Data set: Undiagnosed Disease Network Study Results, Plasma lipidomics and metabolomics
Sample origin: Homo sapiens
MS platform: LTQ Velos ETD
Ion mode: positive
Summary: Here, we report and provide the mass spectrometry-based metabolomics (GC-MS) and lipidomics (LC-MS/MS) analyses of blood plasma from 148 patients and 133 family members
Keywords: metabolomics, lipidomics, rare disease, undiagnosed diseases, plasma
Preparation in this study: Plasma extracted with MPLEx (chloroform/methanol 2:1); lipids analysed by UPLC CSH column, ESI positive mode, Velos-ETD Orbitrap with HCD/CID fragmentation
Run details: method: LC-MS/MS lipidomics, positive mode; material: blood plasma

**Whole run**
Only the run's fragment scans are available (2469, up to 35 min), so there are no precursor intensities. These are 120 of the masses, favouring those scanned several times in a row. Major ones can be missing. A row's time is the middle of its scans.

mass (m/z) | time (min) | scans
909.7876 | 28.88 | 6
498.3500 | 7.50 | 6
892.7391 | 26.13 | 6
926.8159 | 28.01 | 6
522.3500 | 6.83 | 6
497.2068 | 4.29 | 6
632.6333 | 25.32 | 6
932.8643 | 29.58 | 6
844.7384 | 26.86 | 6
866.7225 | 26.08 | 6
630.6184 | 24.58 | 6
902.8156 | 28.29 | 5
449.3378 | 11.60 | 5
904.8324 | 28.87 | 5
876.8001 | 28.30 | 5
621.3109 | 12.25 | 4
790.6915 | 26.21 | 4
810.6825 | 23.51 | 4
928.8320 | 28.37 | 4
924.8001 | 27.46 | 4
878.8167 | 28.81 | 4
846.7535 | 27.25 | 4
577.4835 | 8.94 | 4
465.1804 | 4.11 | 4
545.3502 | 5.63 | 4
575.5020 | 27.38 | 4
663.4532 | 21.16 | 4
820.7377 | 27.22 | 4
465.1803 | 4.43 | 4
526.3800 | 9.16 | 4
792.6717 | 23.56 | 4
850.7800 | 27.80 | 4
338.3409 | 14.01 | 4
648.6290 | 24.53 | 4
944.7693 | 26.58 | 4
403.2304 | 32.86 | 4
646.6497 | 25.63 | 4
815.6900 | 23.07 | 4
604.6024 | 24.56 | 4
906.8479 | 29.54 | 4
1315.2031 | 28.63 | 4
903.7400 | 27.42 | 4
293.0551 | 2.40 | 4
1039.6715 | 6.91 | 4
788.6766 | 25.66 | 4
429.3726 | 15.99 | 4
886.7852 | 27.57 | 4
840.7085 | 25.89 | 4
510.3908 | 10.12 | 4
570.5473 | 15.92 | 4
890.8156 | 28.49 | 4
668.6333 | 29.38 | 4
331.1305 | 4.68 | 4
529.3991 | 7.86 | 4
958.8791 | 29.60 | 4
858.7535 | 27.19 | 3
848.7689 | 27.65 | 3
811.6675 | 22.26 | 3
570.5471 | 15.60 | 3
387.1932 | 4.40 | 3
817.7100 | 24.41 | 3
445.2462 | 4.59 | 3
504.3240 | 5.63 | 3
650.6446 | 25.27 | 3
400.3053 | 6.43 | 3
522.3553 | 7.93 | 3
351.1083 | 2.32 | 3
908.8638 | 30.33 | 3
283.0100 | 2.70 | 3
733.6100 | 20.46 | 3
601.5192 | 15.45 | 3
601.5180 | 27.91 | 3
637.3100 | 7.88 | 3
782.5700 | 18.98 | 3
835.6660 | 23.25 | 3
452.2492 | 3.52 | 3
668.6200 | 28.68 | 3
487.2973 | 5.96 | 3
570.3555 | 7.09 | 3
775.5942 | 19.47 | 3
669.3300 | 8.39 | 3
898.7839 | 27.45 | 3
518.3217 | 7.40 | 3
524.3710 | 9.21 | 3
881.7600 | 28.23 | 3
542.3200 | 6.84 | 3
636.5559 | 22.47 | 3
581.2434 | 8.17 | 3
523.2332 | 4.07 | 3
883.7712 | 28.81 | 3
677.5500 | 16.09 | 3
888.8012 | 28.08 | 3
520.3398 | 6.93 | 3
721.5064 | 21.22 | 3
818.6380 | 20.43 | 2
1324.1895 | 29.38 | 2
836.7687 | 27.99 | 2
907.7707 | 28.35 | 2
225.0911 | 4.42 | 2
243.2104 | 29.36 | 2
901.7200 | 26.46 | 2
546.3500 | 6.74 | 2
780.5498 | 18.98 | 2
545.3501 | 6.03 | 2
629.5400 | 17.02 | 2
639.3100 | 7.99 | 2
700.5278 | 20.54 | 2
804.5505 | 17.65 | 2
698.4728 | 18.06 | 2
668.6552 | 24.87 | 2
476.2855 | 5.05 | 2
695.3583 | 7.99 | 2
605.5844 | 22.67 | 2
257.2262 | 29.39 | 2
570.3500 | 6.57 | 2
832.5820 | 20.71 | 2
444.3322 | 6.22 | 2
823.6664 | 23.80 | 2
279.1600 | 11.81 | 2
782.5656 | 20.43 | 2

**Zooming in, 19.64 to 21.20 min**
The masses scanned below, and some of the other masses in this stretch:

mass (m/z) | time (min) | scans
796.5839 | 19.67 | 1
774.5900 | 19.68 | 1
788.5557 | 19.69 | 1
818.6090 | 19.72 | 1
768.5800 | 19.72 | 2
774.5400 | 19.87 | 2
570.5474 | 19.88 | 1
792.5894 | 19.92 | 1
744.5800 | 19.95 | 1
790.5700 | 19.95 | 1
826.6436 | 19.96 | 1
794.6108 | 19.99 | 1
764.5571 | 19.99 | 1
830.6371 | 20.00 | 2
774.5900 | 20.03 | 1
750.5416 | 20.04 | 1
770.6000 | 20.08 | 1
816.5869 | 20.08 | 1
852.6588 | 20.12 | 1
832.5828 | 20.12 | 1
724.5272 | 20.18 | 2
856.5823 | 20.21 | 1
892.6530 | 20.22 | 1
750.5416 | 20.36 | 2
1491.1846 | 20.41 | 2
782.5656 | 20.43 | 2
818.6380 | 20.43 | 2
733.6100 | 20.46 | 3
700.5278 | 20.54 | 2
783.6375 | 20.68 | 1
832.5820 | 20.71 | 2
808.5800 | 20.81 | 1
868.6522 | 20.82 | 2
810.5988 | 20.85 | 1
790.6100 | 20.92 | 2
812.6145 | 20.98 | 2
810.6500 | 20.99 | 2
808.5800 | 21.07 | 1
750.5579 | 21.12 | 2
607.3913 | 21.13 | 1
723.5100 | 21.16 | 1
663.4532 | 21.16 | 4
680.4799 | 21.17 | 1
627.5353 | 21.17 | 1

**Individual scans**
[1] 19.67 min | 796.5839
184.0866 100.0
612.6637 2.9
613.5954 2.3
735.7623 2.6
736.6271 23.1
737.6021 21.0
Best ion formula, uncertain: C45H83NO8P+. Class: Glycerophospholipids. This scan alone may not settle the call.

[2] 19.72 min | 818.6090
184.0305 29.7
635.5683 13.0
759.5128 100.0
Best ion formula, uncertain: C48H85NO7P+. This scan alone may not settle the call.

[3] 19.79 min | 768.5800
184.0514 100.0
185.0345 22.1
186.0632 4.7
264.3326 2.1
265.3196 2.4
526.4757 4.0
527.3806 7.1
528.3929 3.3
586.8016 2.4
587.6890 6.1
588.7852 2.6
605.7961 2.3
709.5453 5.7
Best ion formula, uncertain: C44H81NO7P+. What was isolated is the M+2 isotope of that ion.

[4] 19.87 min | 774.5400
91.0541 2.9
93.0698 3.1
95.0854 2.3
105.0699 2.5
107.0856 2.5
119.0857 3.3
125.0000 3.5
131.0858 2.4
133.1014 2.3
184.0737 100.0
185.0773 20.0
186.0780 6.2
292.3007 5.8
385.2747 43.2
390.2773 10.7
Composition C45H77NO7P+; not identified further.
Annotated peaks: 390.2773 C20H41NO4P+ | 385.2747 C25H37O3+ | 292.3007 C20H38N+ | 184.0737 C5H15NO4P+

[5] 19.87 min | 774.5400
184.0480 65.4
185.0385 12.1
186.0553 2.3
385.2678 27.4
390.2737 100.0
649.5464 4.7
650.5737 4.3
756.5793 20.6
Best ion formula, uncertain: C45H77NO7P+. This scan alone may not settle the call.

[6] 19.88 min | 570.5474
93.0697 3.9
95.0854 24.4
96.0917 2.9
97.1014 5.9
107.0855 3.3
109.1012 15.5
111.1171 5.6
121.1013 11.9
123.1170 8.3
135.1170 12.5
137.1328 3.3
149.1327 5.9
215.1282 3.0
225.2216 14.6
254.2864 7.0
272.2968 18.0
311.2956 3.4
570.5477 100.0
Best ion formula, uncertain: C35H72NO4+. This scan alone may not settle the call.
Annotated peaks: 570.5477 precursor | 311.2956 C20H39O2+ | 225.2216 C15H29O+ | 215.1282 C11H19O4+ | 149.1327 C11H17+ | 137.1328 C10H17+ | 135.1170 C10H15+ | 123.1170 C9H15+ | 121.1013 C9H13+ | 111.1171 C8H15+ | 109.1012 C8H13+ | 107.0855 C8H11+ | 97.1014 C7H13+ | 95.0854 C7H11+ | 93.0697 C7H9+

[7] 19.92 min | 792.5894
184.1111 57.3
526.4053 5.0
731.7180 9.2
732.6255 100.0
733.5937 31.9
Best ion formula, uncertain: C46H83NO7P+. This scan alone may not settle the call.

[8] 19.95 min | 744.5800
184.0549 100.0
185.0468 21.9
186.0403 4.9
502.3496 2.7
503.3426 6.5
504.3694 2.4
Best ion formula, uncertain: C42H81NO7P+. What was isolated is the M+2 isotope of that ion.

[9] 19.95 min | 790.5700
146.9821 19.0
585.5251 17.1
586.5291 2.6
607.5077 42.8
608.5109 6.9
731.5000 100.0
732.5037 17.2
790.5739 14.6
Ion C44H82NNaO7P+, likely [M+Na]+ of C44H82NO7P; structure open. Class: Glycerophospholipids.
Annotated peaks: 790.5739 precursor | 731.5000 C41H73NaO7P+ loss of C3H9N | 585.5251 C39H69O3+ | 146.9821 C2H5NaO4P+

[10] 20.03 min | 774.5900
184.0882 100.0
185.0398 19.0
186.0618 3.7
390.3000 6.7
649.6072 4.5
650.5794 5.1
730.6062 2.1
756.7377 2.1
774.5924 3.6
Best ion formula, uncertain: C46H80NO8+. This scan alone may not settle the call.
Annotated peaks: 774.5924 precursor | 390.3000 C24H40NO3+ | 184.0882 C13H12O+•

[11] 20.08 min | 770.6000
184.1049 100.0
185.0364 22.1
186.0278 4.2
Best ion formula, uncertain: C44H83NO7P+. What was isolated is the M+2 isotope of that ion.

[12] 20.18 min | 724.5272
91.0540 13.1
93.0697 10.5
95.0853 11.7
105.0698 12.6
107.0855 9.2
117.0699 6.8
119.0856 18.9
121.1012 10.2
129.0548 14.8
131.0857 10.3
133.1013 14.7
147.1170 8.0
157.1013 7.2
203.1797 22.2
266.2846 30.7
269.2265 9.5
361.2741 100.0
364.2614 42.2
Composition C41H75NO7P+; not identified further.
Annotated peaks: 364.2614 C18H39NO4P+ | 361.2741 C23H37O3+ | 269.2265 C20H29+ | 266.2846 C18H36N+ | 203.1797 C15H23+ | 157.1013 C12H13+ | 147.1170 C11H15+ | 133.1013 C10H13+ | 131.0857 C10H11+ | 129.0548 C6H9O3+ | 121.1012 C9H13+ | 119.0856 C9H11+ | 117.0699 C9H9+ | 107.0855 C8H11+ | 105.0698 C8H9+ | 95.0853 C7H11+ | 93.0697 C7H9+ | 91.0540 C7H7+

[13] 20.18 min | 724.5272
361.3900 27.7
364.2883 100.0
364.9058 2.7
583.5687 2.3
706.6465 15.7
Composition C41H75NO7P+; not identified further. Class: Glycerophospholipids. This scan alone may not settle the call.

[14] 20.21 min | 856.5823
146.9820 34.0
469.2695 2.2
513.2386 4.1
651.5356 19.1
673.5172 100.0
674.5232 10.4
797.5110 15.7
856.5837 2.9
Tentatively the lipid PC 40:6 (C48H84NO8P, [M+Na]+).
Annotated peaks: 856.5837 precursor | 797.5110 C45H75NaO8P+ loss of C3H9N | 513.2386 C27H39NaO6P+ | 146.9820 C2H5NaO4P+

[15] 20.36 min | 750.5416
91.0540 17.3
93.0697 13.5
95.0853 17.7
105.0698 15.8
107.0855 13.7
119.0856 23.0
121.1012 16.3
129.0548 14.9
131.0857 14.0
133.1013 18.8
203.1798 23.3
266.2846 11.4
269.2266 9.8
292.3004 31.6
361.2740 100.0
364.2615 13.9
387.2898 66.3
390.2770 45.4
Composition C43H77NO7P+; not identified further.
Annotated peaks: 390.2770 C20H41NO4P+ | 387.2898 C25H39O3+ | 364.2615 C18H39NO4P+ | 361.2740 C23H37O3+ | 292.3004 C20H38N+ | 269.2266 C20H29+ | 266.2846 C18H36N+ | 203.1798 C15H23+ | 133.1013 C10H13+ | 131.0857 C10H11+ | 129.0548 C6H9O3+ | 121.1012 C9H13+ | 119.0856 C9H11+ | 107.0855 C8H11+ | 105.0698 C8H9+ | 95.0853 C7H11+ | 93.0697 C7H9+ | 91.0540 C7H7+

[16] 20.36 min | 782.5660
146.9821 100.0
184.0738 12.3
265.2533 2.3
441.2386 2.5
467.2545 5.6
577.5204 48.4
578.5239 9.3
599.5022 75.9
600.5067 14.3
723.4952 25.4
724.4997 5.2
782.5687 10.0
Lipid PC 34:1 (C42H82NO8P, [M+Na]+); chains and positions are not fixed.
Annotated peaks: 782.5687 precursor | 723.4952 C39H73NaO8P+ loss of C3H9N | 577.5204 C37H69O4+ | 467.2545 C23H41NaO6P+ | 146.9821 C2H5NaO4P+

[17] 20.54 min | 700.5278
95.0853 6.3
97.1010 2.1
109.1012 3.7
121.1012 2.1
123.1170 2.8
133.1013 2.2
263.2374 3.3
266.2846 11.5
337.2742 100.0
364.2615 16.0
[M+H]+ of PE O-34:3, C39H74NO7P; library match, given at the level the spectrum supports.
Annotated peaks: 364.2615 C18H39NO4P+ | 337.2742 C21H37O3+ | 266.2846 C18H36N+ | 263.2374 C18H31O+ | 133.1013 C10H13+ | 123.1170 C9H15+ | 121.1012 C9H13+ | 109.1012 C8H13+ | 97.1010 C7H13+ | 95.0853 C7H11+

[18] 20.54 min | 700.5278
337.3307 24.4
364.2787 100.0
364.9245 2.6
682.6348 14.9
Composition C39H75NO7P+; not identified further. This scan alone may not settle the call.

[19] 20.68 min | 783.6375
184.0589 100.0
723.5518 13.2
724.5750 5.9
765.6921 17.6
Best ion formula, uncertain: C45H88N2O6P+. This scan alone may not settle the call.

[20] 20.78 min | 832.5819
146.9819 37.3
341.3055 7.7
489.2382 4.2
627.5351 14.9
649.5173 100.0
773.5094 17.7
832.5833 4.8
Tentatively the lipid PC 38:4 (C46H84NO8P, [M+Na]+).
Annotated peaks: 832.5833 precursor | 773.5094 C43H75NaO8P+ loss of C3H9N | 489.2382 C25H39NaO6P+ | 341.3055 C21H41O3+ | 146.9819 C2H5NaO4P+

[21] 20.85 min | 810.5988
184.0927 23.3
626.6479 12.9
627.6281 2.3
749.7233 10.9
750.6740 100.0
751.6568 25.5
Best ion formula, uncertain: C46H85NO8P+. Some main peaks are unassigned, so the spectrum may be mixed.

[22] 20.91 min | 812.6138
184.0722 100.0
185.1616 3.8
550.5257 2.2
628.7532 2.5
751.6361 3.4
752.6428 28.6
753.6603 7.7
Lipid: PC 38:3 (C46H86NO8P, [M+H]+).

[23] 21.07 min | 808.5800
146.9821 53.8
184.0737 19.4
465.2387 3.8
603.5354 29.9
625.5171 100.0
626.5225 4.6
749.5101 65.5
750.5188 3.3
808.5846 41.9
Composition C44H84NNaO8P+; not identified further. Class: Glycerophospholipids.
Annotated peaks: 808.5846 precursor | 749.5101 C41H75NaO8P+ loss of C3H9N | 146.9821 C2H5NaO4P+

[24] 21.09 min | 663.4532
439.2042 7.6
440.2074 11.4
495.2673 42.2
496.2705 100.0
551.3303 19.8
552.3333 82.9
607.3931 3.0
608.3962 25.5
[M+H]+ of C42H63O4P, probably Tris(2,4-di-tert-butylphenyl)phosphate, CC(C)(C)c1ccc(OP(=O)(Oc2ccc(C(C)(C)C)cc2C(C)(C)C)Oc2ccc(C(C)(C)C)cc2C(C)(C)C)c(C(C)(C)C)c1.

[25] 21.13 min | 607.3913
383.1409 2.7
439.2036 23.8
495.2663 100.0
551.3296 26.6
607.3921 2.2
Ion C38H56O4P+, likely [M+H]+ of C38H55O4P; structure open. Class: Organic phosphoric acids and derivatives.
Annotated peaks: 607.3921 precursor | 551.3296 C34H48O4P+ loss of C4H8 | 495.2663 C30H40O4P+ | 439.2036 C26H32O4P+
Structure candidates for C38H55O4P [M+H]+, most likely first: CC(C)(C)c1ccc(OP(=O)(Oc2ccc(C(C)(C)C)cc2C(C)(C)C)Oc2ccc(C(C)(C)C)cc2C(C)(C)C)cc1 (in silico) (0.16) | (2-tert-butylphenyl) bis(2,4-ditert-butylphenyl) phosphate, CC(C)(C)c1ccc(OP(=O)(Oc2ccccc2C(C)(C)C)Oc2ccc(C(C)(C)C)cc2C(C)(C)C)c(C(C)(C)C)c1 (0.04) | something else (0.80)

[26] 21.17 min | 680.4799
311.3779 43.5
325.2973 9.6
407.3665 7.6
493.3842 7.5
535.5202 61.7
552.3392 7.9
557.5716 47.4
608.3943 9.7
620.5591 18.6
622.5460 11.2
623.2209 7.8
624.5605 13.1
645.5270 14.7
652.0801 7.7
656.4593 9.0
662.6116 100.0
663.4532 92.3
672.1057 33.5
Comes out with scan 24, and together they fit one molecule, C42H63O4P, as [M+H]+ there and [M+NH4]+ here. That would make the ion C42H67NO4P+.

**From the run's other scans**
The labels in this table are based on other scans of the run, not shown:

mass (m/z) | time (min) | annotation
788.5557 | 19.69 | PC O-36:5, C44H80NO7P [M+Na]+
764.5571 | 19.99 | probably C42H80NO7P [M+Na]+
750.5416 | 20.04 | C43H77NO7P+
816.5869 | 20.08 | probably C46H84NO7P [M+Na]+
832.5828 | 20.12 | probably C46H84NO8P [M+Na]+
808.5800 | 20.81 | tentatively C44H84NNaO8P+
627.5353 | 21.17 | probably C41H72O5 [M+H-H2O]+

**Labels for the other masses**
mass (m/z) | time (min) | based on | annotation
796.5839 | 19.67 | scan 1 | tentatively C45H83NO8P+
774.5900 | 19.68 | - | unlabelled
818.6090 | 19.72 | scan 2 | tentatively C48H85NO7P+
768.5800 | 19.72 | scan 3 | perhaps an isotope peak of C44H81NO7P+
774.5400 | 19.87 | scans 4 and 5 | C45H77NO7P+
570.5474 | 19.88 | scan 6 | tentatively C35H72NO4+
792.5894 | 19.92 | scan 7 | tentatively C46H83NO7P+
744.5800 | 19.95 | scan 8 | perhaps an isotope peak of C42H81NO7P+
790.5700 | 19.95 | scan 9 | probably C44H82NO7P [M+Na]+
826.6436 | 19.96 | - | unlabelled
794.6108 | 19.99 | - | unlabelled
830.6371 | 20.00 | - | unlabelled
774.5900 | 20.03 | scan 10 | tentatively C46H80NO8+
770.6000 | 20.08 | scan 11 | perhaps an isotope peak of C44H83NO7P+
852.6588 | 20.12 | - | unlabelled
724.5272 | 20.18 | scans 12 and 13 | C41H75NO7P+
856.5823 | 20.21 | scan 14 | tentatively PC 40:6, C48H84NO8P [M+Na]+
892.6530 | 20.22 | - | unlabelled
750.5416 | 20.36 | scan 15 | C43H77NO7P+
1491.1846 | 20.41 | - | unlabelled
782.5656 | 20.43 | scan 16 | PC 34:1, C42H82NO8P [M+Na]+
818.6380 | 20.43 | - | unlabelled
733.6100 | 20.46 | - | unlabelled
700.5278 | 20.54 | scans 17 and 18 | putatively PE O-34:3, C39H74NO7P [M+H]+
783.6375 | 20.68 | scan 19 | tentatively C45H88N2O6P+
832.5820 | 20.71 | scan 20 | tentatively PC 38:4, C46H84NO8P [M+Na]+
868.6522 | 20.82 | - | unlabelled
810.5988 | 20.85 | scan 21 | tentatively C46H85NO8P+ (the spectrum may be mixed)
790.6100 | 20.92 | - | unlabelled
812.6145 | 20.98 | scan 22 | PC 38:3, C46H86NO8P [M+H]+
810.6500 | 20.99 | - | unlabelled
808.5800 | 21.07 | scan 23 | C44H84NNaO8P+
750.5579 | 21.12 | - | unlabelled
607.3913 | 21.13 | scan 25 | probably C38H55O4P [M+H]+
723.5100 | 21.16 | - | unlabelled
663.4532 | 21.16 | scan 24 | likely Tris(2,4-di-tert-butylphenyl)phosphate, C42H63O4P [M+H]+, usually a lab contaminant
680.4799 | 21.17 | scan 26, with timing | probably [M+NH4]+ of the molecule that gives 663.4532 (likely Tris(2,4-di-tert-butylphenyl)phosphate), usually a lab contaminant

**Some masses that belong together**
- At 21.16 min, 2 masses probably come from one molecule, likely Tris(2,4-di-tert-butylphenyl)phosphate (C42H63O4P), usually a lab contaminant: 663.4532 [M+H]+ and 680.4799 [M+NH4]+.